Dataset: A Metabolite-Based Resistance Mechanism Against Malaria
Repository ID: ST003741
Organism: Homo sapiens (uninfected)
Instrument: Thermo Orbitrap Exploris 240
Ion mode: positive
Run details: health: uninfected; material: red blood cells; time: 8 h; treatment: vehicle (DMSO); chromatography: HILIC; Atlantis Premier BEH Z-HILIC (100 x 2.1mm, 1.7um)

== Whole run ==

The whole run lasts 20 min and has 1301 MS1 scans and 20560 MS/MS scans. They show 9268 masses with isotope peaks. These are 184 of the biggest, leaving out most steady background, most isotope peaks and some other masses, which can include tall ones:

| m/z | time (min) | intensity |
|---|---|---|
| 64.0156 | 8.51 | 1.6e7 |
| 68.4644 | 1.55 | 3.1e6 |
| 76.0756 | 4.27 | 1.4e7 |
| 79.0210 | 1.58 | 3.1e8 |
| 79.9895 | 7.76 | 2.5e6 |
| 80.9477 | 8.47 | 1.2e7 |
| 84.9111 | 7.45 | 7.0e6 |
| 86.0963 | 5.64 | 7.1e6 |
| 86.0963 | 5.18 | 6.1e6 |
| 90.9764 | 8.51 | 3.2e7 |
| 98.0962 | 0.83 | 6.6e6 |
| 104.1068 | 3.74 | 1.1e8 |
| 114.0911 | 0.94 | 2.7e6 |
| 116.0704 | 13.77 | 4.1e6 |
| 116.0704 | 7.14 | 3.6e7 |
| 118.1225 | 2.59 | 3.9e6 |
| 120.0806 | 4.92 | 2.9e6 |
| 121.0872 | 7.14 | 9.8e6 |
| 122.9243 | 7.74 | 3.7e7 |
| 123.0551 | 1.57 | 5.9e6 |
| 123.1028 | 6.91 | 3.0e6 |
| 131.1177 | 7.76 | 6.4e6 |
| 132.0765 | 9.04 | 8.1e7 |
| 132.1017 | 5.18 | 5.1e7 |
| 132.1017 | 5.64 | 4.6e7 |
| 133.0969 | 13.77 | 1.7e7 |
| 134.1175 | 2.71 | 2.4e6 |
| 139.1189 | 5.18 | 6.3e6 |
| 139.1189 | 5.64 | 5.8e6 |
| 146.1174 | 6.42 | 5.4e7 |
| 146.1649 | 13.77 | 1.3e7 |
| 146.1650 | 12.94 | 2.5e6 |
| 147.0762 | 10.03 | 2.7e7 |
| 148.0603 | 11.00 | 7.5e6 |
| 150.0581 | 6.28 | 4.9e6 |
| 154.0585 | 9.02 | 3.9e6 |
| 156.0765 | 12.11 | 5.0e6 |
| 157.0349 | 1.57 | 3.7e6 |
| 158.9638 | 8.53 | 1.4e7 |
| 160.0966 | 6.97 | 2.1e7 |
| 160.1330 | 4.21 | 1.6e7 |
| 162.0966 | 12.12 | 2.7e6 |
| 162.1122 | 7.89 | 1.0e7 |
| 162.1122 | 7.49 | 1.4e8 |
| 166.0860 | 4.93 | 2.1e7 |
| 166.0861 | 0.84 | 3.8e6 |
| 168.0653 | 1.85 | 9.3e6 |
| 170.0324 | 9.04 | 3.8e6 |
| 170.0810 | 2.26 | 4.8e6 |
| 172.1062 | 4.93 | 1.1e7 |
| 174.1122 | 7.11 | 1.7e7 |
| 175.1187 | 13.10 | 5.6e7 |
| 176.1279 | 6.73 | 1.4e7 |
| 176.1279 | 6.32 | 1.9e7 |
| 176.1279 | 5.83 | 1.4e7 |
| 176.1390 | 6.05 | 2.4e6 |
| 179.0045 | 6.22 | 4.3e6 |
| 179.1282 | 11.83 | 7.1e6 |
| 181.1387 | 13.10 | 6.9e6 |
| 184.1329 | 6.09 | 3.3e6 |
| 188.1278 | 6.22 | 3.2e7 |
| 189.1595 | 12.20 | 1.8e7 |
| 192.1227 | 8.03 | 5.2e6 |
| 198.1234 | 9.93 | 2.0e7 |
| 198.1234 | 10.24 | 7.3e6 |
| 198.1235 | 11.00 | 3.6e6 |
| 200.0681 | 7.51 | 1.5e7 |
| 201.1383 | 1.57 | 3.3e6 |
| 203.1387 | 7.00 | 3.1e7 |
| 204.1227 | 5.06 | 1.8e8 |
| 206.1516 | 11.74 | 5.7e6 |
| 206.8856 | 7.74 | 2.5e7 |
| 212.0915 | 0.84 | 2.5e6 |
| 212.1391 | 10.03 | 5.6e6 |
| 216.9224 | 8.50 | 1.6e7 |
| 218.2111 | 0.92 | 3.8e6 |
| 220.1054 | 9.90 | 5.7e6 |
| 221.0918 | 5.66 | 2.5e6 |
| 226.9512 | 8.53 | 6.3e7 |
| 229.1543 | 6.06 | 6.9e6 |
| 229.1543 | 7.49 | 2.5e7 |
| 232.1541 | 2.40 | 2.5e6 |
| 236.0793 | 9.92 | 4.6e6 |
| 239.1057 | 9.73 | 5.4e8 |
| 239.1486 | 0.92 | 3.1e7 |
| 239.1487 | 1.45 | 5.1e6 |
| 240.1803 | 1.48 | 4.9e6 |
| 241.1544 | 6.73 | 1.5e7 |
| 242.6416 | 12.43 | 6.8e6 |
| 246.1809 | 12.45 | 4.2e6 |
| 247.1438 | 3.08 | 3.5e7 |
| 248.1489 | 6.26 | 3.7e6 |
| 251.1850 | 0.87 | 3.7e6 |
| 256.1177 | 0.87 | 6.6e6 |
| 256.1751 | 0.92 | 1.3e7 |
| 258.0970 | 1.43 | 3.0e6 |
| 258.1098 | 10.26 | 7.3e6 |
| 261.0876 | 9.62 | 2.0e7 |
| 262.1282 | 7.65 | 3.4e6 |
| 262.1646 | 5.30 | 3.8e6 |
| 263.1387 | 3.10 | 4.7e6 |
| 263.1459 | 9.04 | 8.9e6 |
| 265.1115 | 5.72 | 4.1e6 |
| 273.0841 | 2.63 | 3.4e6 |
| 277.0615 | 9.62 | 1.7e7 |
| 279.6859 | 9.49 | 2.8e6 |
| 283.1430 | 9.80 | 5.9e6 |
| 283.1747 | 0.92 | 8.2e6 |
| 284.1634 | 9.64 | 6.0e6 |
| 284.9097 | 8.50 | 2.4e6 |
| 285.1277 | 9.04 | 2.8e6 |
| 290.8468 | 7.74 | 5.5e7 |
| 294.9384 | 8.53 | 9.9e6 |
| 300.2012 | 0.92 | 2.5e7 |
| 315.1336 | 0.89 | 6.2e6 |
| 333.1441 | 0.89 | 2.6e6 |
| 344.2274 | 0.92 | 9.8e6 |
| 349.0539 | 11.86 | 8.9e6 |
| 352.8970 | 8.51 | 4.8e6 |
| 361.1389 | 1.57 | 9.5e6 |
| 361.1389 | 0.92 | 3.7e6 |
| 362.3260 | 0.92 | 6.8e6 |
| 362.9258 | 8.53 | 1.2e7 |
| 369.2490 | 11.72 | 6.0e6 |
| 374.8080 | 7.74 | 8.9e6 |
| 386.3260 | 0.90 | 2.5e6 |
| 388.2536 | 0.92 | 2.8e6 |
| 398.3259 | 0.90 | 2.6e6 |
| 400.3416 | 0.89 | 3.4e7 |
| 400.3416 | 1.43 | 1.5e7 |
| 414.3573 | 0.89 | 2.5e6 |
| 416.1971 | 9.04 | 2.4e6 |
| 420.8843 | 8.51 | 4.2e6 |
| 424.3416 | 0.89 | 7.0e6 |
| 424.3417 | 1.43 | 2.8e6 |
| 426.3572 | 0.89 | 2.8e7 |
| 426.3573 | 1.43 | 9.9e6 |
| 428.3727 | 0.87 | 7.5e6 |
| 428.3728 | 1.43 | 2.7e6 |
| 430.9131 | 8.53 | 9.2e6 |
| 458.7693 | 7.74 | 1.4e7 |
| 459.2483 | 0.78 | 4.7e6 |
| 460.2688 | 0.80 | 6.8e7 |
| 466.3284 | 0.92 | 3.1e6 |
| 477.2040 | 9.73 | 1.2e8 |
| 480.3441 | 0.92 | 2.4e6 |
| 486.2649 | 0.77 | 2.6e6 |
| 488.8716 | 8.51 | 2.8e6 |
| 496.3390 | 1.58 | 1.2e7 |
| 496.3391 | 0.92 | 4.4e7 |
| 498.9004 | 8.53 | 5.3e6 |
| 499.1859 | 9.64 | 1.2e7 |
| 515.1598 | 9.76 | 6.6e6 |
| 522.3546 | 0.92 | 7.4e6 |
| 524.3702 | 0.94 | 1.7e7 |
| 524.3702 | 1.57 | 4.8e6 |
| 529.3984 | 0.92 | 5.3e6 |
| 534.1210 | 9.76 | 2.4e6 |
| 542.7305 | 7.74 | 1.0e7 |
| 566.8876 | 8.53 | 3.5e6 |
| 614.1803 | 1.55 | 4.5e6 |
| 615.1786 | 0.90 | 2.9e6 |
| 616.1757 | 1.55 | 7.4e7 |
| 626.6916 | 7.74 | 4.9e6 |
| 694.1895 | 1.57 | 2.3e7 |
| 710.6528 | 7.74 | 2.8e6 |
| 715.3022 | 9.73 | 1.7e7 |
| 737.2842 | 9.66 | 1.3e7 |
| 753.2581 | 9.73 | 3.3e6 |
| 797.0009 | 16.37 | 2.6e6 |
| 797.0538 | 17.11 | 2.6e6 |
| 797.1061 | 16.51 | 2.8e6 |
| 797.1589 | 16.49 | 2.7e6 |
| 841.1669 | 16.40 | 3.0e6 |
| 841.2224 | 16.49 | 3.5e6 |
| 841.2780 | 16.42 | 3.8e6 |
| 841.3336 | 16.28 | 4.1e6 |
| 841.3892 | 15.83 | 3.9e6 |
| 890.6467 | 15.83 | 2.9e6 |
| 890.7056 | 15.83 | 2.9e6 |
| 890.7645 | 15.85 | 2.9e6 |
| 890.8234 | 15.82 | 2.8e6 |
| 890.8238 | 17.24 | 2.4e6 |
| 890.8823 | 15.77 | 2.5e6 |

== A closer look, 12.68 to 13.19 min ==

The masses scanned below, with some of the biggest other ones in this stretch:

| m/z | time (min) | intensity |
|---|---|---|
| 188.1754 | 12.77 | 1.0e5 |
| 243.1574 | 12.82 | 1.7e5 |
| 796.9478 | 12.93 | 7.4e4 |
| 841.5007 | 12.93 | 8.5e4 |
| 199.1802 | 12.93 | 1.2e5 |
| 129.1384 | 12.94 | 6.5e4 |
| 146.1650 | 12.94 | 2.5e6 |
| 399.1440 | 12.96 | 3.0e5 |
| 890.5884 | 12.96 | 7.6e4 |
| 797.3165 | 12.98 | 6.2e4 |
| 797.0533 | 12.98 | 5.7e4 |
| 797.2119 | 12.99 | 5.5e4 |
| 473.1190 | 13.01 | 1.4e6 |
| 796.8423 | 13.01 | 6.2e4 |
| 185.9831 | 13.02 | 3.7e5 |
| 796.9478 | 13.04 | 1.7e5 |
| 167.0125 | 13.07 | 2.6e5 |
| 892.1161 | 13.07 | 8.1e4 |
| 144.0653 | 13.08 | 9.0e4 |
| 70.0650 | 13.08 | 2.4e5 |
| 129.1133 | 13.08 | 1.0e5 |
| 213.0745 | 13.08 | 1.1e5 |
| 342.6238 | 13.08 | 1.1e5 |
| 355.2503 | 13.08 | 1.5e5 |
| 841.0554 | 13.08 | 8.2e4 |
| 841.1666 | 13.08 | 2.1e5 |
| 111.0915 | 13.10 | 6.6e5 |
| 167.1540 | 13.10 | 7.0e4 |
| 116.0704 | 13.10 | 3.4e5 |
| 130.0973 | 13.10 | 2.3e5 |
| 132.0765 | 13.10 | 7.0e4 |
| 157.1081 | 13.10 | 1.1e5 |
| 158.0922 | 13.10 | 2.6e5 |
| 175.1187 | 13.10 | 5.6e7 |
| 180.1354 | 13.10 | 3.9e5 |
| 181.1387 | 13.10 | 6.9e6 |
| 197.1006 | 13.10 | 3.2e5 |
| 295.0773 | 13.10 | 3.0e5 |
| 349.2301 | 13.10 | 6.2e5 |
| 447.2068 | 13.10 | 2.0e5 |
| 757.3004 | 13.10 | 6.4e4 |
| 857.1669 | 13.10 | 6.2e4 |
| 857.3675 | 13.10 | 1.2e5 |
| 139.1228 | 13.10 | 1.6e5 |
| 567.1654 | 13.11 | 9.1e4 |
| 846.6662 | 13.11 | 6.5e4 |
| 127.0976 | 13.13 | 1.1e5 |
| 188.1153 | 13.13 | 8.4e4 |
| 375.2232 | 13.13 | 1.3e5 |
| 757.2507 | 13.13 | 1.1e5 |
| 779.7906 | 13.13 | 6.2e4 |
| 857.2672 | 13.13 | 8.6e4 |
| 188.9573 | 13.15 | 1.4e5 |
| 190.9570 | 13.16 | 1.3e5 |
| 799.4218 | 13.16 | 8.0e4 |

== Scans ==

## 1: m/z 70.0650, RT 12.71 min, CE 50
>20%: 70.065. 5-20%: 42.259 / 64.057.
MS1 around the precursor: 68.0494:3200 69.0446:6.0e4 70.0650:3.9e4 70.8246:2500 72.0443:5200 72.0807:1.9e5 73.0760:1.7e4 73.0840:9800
Ion formula C4H8N+; adduct and structure open. Possibly formed in the source.

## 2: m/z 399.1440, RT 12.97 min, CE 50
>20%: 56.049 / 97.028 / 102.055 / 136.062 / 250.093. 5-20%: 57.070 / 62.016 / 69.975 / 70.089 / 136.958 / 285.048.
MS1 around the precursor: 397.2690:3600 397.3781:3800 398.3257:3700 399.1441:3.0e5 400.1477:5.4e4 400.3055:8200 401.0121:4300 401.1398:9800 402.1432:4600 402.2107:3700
[M+H]+ of S-adenosyl-L-methionine (C15H22N6O5S); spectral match. C(N)(CC[S+](C)CC1OC(n2cnc3c(N)ncnc32)C(O)C1O)C(=O)[O-].
Peaks:
  250.093 C10H12N5O3+
  136.062 C5H6N5+ protonated adenine
  102.055 C4H8NO2+
  97.028 C5H5O2+
  56.049 C3H6N+

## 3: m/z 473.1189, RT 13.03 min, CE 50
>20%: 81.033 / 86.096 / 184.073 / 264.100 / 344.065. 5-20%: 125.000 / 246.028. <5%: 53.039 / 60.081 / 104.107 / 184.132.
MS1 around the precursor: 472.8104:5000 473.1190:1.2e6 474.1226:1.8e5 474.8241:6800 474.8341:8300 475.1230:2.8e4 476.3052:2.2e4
C14H27N4O10P2+; most likely C14H26N4O10P2 as [M+H]+. No structure assigned. Estimated probability 0.78.
Peaks:
  344.065 C10H20NO8P2+
  264.100 C10H19NO5P+
  246.028 C5H14NO6P2+
  184.073 C5H15NO4P+
  125.000 C2H6O4P+
  86.096 C5H12N+
  81.033 C5H5O+
Chance of each structure for C14H26N4O10P2 [M+H]+:
  C[N+](C)(C)CCOP(=O)(O)OP(=O)([O-])OCC1OC(n2ccc(N)nc2=O)CC1O, p=0.31
  something else, p=0.69

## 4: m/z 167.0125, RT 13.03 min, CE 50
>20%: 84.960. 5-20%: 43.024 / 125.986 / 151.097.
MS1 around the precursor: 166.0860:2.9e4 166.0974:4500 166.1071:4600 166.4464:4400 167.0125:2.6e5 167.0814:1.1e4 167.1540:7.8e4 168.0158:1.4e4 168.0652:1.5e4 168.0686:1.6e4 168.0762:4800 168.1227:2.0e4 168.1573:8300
Reads as inorganic or metal-containing ion. Estimated probability 0.65.

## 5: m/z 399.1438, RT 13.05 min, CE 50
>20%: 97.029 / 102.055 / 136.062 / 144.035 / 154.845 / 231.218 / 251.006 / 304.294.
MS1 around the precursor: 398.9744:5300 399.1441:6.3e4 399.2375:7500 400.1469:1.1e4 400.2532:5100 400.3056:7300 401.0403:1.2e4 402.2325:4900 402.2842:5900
[M]+ of C15H23N6O5S; best candidate, uncertain: S-adenosyl-L-methionine, C[S+](CCC(N)C(=O)O)CC1OC(n2cnc3c(N)ncnc32)C(O)C1O. Estimated probability 0.59.
Peaks:
  136.062 C5H6N5+
  102.055 C4H8NO2+
  97.029 C5H5O2+
Chance of each structure:
  S-adenosyl-L-methionine, C[S+](CCC(N)C(=O)O)CC1OC(n2cnc3c(N)ncnc32)C(O)C1O as [M]+, p=0.59
  C[S+](CCC(N)C(=O)O)CC1OC(n2cnc3c(N)ncnc32)C(O)C1[O-] as [M+H]+, p=0.04
  something else, p=0.37

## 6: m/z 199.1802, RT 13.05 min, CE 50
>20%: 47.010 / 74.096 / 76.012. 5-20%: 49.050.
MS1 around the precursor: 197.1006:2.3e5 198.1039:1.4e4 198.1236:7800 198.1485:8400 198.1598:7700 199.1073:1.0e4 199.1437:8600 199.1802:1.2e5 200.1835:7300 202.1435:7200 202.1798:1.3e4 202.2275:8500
C11H23N2O+; most likely C11H22N2O as [M+H]+. No structure assigned. Estimated probability 0.72.
Peaks:
  74.096 C4H12N+

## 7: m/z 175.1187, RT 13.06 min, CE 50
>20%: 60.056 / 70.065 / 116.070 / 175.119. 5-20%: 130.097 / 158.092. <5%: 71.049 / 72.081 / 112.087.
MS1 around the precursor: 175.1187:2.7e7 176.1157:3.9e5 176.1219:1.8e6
[M+H]+ of Arginine (C6H14N4O2); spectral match. C(CNC(=N)N)CC(N)C(=O)O A positional isomer or stereoisomer could give the same spectrum.
Peaks:
  175.119 C6H15N4O2+ (precursor)
  158.092 C6H12N3O2+ (loss of NH3)
  130.097 C5H12N3O+ (loss of CH3NO)
  116.070 C5H10NO2+ (loss of CH5N3)
  112.087 C5H10N3+ (loss of CH5NO2)
  72.081 C4H10N+
  71.049 C4H7O+
  70.065 C4H8N+

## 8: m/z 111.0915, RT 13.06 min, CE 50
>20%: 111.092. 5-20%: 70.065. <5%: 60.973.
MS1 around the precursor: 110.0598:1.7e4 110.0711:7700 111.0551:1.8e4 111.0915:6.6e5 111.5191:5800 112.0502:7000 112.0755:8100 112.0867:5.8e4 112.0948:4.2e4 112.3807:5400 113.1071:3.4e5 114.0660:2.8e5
Ion formula C6H11N2+; adduct and structure open. A better scan would help confirm this. Estimated probability 0.97.
Peaks:
  111.092 C6H11N2+ (precursor)
  70.065 C4H8N+ (loss of C2H3N)

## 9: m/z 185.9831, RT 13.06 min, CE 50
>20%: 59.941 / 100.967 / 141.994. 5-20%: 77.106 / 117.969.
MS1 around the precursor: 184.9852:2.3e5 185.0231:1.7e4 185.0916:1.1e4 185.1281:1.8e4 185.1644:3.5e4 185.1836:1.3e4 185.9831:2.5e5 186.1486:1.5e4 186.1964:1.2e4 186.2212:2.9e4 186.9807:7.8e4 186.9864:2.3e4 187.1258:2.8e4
Reads as inorganic or metal-containing ion. Estimated probability 0.80.

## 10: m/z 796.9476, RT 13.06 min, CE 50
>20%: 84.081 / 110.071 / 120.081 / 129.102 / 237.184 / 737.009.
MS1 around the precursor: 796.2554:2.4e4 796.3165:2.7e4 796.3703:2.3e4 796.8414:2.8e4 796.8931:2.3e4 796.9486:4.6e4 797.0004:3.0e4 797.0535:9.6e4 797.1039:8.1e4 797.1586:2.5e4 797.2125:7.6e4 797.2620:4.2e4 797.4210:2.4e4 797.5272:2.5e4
Low-mass fragments fit 129.102 C6H13N2O+, 120.081 C8H10N+, 110.071 C5H8N3+, 84.081 C5H10N+. Often a marker: 120.081 (phenylalanine immonium), 110.071 (histidine immonium), 84.081 (lysine or pipecolate immonium); isomers are possible. The spectrum may be mixed.

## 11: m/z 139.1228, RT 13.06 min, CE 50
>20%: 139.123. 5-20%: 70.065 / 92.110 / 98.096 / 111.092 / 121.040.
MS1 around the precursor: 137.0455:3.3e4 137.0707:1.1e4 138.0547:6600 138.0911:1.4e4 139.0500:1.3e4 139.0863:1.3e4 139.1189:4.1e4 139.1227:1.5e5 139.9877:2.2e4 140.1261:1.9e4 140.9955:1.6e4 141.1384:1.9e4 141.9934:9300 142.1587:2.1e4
Ion formula C8H15N2+; adduct and structure open. Estimated probability 0.99.
Peaks:
  139.123 C8H15N2+ (precursor)
  111.092 C6H11N2+ (loss of C2H4)
  98.096 C6H12N+ (loss of C2H3N)
  70.065 C4H8N+ (loss of C4H7N)

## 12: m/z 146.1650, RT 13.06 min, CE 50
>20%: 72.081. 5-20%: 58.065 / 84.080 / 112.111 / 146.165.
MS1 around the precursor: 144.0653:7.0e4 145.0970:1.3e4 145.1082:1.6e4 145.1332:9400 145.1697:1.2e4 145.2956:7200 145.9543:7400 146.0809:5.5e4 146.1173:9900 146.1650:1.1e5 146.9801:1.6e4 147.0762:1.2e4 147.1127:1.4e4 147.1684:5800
[M+H]+ of C7H19N3; probably spermidine, NCCCCNCCCN or a near isomer. Estimated probability 0.84. Likely class: Organonitrogen compounds.
Peaks:
  146.165 C7H20N3+ (precursor)
  72.081 C4H10N+ (loss of C3H10N2)
  58.065 C3H8N+ (loss of C4H12N2)
Chance of each structure for C7H19N3 [M+H]+:
  spermidine, NCCCCNCCCN, p=0.45
  something else, p=0.55

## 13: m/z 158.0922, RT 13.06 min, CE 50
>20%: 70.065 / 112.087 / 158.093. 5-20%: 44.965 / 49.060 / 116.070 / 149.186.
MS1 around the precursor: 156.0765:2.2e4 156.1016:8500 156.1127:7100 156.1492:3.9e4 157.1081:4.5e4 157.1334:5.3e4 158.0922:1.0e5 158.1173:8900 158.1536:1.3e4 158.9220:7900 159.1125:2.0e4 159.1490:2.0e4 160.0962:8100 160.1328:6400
Comes out with scan 7, and the two masses fit one molecule, C6H14N4O2, as [M+H]+ there and [M+H-NH3]+ here. That would make the ion C6H12N3O2+.
Peaks:
  158.093 C6H12N3O2+ (precursor)
  116.070 C5H10NO2+ (loss of CH2N2)
  112.087 C5H10N3+ (loss of CH2O2)
  70.065 C4H8N+ (loss of C2H4N2O2)
Chance of each structure for C6H11N3O2 [M+H]+:
  2-amino-5-(cyanoamino)pentanoic acid, N#CNCCCC(N)C(=O)O, p=0.30
  NC1=NCCCC(C(=O)O)N1, p=0.23
  2-amino-2-(propyliminomethylimino)acetic acid, CCCN=CN=C(N)C(=O)O, p=0.04
  something else, p=0.43

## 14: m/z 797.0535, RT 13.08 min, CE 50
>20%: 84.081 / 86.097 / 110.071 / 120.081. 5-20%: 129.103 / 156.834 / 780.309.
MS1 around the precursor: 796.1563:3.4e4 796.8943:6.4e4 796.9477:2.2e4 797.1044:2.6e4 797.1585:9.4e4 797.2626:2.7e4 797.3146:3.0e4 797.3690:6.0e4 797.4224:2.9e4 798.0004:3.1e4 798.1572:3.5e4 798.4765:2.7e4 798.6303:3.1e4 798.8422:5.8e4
Low-mass fragments fit 129.103 C6H13N2O+, 120.081 C8H10N+, 110.071 C5H8N3+, 86.097 C5H12N+, 84.081 C5H10N+. Often a marker: 120.081 (phenylalanine immonium), 110.071 (histidine immonium), 86.097 (leucine or isoleucine immonium); isomers are possible.

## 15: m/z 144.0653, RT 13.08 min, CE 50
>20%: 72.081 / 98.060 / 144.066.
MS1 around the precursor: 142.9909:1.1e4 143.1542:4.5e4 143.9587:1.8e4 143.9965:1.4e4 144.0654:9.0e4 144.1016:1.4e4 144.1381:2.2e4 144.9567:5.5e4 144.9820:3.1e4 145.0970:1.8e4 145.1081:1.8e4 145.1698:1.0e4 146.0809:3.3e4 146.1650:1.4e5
C6H10NO3+; most likely C6H9NO3 as [M+H]+. No structure assigned. A better scan would help confirm this. Estimated probability 0.80.
Peaks:
  144.066 C6H10NO3+ (precursor)
  98.060 C5H8NO+ (loss of CH2O2)
  72.081 C4H10N+ (loss of C2O3)
Chance of each structure for C6H9NO3 [M+H]+:
  Trimethadione, CN1C(=O)OC(C)(C)C1=O, p=0.35
  something else, p=0.65

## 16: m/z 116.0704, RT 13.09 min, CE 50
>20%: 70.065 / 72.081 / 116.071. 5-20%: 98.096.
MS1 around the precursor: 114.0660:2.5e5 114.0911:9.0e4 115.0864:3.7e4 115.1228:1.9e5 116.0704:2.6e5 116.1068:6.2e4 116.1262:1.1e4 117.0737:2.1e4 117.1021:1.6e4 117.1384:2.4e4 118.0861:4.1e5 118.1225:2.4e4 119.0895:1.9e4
Appears at about the same time as scan 7, whose fragments include this mass, so it may be a piece broken off in the ion source. Without that clue: Ion formula C5H10NO2+; adduct and structure open. Estimated probability 1.00. Likely class: Carboxylic acids and derivatives. Possibly formed in the source.
Peaks:
  116.071 C5H10NO2+ (precursor)
  72.081 C4H10N+ (loss of CO2)
  70.065 C4H8N+ (loss of CH2O2)

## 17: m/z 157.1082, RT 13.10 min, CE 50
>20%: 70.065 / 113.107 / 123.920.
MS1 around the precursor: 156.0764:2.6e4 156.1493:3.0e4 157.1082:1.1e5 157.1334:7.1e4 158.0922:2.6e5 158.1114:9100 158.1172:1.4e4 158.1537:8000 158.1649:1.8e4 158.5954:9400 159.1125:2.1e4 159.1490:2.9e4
Ion formula C6H13N4O+; adduct and structure open. Estimated probability 0.99.
Peaks:
  70.065 C4H8N+ (loss of C2H5N3O)
Chance of each structure for C6H14N4O2 [M+H-H2O]+:
  Arginine, NC(N)=NCCCC(N)C(=O)O, p=0.11
  something else, p=0.89

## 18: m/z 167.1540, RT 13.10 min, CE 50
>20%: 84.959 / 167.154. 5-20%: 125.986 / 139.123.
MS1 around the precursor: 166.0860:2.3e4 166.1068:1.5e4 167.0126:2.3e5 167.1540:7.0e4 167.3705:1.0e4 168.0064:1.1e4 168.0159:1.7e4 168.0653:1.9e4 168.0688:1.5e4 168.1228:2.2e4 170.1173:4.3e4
Reads as inorganic or metal-containing ion. Estimated probability 0.80. The spectrum may be mixed.

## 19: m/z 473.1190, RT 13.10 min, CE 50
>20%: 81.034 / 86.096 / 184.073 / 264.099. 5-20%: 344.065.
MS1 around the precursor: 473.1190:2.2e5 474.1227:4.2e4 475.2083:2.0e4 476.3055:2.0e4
C14H27N4O10P2+; most likely C14H26N4O10P2 as [M+H]+. No structure assigned. Estimated probability 0.78.
Peaks:
  344.065 C12H15N3O7P+
  264.099 C10H19NO5P+
  184.073 C5H15NO4P+
  86.096 C5H12N+
  81.034 C5H5O+
Chance of each structure for C14H26N4O10P2 [M+H]+:
  C[N+](C)(C)CCOP(=O)(O)OP(=O)([O-])OCC1OC(n2ccc(N)nc2=O)CC1O, p=0.31
  something else, p=0.69

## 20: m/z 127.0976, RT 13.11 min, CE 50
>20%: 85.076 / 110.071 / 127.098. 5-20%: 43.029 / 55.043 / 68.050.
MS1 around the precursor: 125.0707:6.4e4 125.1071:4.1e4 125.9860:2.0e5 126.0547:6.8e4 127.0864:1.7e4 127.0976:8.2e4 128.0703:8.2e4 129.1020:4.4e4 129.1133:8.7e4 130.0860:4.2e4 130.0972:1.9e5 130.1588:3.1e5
C5H11N4+; most likely C5H10N4 as [M+H]+. No structure assigned. Estimated probability 0.86.
Peaks:
  127.098 C5H11N4+ (precursor)
  110.071 C5H8N3+ (loss of NH3)
  85.076 C4H9N2+ (loss of CH2N2)
  68.050 C4H6N+ (loss of CH5N3)
Chance of each structure for C5H10N4 [M+H]+:
  2-(3-cyanopropyl)guanidine, N#CCCCN=C(N)N, p=0.49
  5,6-dihydro-1H-pyridazine-2-carboximidamide, N=C(N)N1C=CCCN1, p=0.04
  something else, p=0.47

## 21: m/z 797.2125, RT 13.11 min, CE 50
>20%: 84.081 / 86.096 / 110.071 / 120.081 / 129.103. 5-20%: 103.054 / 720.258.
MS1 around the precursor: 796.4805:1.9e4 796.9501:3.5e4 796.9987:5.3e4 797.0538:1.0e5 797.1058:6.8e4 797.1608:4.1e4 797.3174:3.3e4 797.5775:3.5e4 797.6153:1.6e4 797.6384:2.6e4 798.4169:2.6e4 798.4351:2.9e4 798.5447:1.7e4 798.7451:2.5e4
Low-mass fragments fit 129.103 C6H13N2O+, 120.081 C8H10N+, 110.071 C5H8N3+, 103.054 C8H7+, 86.096 C5H12N+, 84.081 C5H10N+. Often a marker: 120.081 (phenylalanine immonium), 110.071 (histidine immonium), 86.096 (leucine or isoleucine immonium); isomers are possible.

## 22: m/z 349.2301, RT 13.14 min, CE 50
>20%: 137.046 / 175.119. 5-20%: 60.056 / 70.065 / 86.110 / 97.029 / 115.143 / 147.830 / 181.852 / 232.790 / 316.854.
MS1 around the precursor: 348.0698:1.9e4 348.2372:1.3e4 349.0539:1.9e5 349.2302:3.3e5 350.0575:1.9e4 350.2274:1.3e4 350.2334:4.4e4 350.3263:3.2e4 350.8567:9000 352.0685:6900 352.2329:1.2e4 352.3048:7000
Elutes with scan 7, and together they fit one molecule, C6H14N4O2, as [M+H]+ there and [2M+H]+ here. That would make the ion C12H29N8O4+.
Peaks:
  175.119 C6H15N4O2+
  137.046 C5H5N4O+
  97.029 C5H5O2+
  70.065 C4H8N+

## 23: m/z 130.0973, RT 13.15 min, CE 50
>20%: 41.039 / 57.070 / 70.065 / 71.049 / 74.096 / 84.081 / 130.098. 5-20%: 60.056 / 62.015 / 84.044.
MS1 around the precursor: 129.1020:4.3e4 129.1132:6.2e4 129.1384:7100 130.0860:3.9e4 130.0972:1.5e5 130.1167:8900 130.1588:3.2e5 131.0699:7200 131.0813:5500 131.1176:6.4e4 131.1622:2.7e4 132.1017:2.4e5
Comes out with scan 7, whose fragments include this mass, so it may be a piece formed before the scan. From this scan alone: Ion formula C5H12N3O+; adduct and structure open. Possibly formed in the source. Estimated probability 0.98.
Peaks:
  130.098 C5H12N3O+ (precursor)
  84.044 C4H6NO+ (loss of CH6N2)
  74.096 C4H12N+ (loss of CN2O)
  71.049 C4H7O+ (loss of CH5N3)
  70.065 C4H8N+ (loss of CH4N2O)
  57.070 C4H9+ (loss of CH3N3O)
  41.039 C3H5+ (loss of C2H7N3O)

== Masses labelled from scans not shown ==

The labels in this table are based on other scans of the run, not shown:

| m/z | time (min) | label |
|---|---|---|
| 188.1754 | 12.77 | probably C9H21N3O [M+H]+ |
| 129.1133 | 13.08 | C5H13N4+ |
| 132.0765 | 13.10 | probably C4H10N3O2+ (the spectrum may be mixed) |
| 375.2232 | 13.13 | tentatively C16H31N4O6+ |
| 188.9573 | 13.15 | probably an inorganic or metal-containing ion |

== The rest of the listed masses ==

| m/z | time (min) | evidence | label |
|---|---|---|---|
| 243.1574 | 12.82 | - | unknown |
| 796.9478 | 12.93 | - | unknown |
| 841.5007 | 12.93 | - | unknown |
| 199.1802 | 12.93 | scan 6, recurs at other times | probably C11H22N2O [M+H]+ (perhaps background, or a peak's tail) |
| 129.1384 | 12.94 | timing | probably [M+H-NH3]+ of the molecule that gives 146.1650 (likely spermidine or an isomer) |
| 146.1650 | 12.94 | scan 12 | likely spermidine or an isomer, C7H19N3 [M+H]+ |
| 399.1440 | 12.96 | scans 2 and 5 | putatively S-adenosyl-L-methionine, C15H22N6O5S [M+H]+ |
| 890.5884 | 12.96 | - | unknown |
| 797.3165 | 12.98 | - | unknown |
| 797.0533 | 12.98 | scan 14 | unknown |
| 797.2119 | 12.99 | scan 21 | unknown |
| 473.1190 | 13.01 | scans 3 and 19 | probably C14H26N4O10P2 [M+H]+ |
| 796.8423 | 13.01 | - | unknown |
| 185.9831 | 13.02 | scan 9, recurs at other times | probably an inorganic or metal-containing ion (perhaps background, or a peak's tail) |
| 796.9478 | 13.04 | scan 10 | unknown |
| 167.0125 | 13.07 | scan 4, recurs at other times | probably an inorganic or metal-containing ion (perhaps background, or a peak's tail) |
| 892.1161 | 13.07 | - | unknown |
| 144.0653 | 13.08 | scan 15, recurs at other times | probably C6H9NO3 [M+H]+ (perhaps background, or a peak's tail) |
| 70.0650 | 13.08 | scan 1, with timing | C4H8N+, probably an in-source fragment of the molecule that gives 175.1187 (putatively Arginine) |
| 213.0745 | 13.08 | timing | probably [M+K]+ of the molecule that gives 175.1187 (putatively Arginine) |
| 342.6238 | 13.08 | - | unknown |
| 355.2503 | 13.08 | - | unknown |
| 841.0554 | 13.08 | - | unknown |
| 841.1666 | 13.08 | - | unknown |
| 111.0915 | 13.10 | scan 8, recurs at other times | probably C6H11N2+ (perhaps background, or a peak's tail) |
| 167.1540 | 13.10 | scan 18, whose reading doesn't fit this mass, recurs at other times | unknown (perhaps background, or a peak's tail) |
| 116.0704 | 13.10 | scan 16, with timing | C5H10NO2+, probably an in-source fragment of the molecule that gives 175.1187 (putatively Arginine) |
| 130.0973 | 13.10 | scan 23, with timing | C5H12N3O+, probably an in-source fragment of the molecule that gives 175.1187 (putatively Arginine) |
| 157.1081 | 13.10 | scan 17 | C6H13N4O+ |
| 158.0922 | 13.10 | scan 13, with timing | probably [M+H-NH3]+ of the molecule that gives 175.1187 (putatively Arginine) |
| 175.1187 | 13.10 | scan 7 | putatively Arginine, C6H14N4O2 [M+H]+ |
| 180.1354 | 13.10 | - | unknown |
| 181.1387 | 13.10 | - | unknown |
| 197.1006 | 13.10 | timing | probably [M+Na]+ of the molecule that gives 175.1187 (putatively Arginine) |
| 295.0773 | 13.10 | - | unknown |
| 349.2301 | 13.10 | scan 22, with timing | probably [2M+H]+ of the molecule that gives 175.1187 (putatively Arginine) |
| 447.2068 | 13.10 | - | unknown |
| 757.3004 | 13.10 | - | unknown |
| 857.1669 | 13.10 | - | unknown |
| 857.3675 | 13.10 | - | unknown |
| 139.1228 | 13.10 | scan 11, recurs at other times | C8H15N2+ (perhaps background, or a peak's tail) |
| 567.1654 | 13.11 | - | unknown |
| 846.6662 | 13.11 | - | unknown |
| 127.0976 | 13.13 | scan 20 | probably C5H10N4 [M+H]+ |
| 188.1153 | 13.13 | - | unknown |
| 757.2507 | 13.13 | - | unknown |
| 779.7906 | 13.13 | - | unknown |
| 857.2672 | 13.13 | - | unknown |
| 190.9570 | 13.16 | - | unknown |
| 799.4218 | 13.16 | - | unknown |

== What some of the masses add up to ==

- At 12.94 min, 2 masses probably come from one molecule, likely spermidine or an isomer (C7H19N3): 146.1650 [M+H]+ and 129.1384 [M+H-NH3]+.
- At 13.10 min, 8 masses probably come from one molecule, putatively Arginine (C6H14N4O2): 175.1187 [M+H]+, 197.1006 [M+Na]+, 213.0745 [M+K]+, 349.2301 [2M+H]+, 158.0922 [M+H-NH3]+, 70.0650 fragment, 116.0704 fragment and 130.0973 fragment.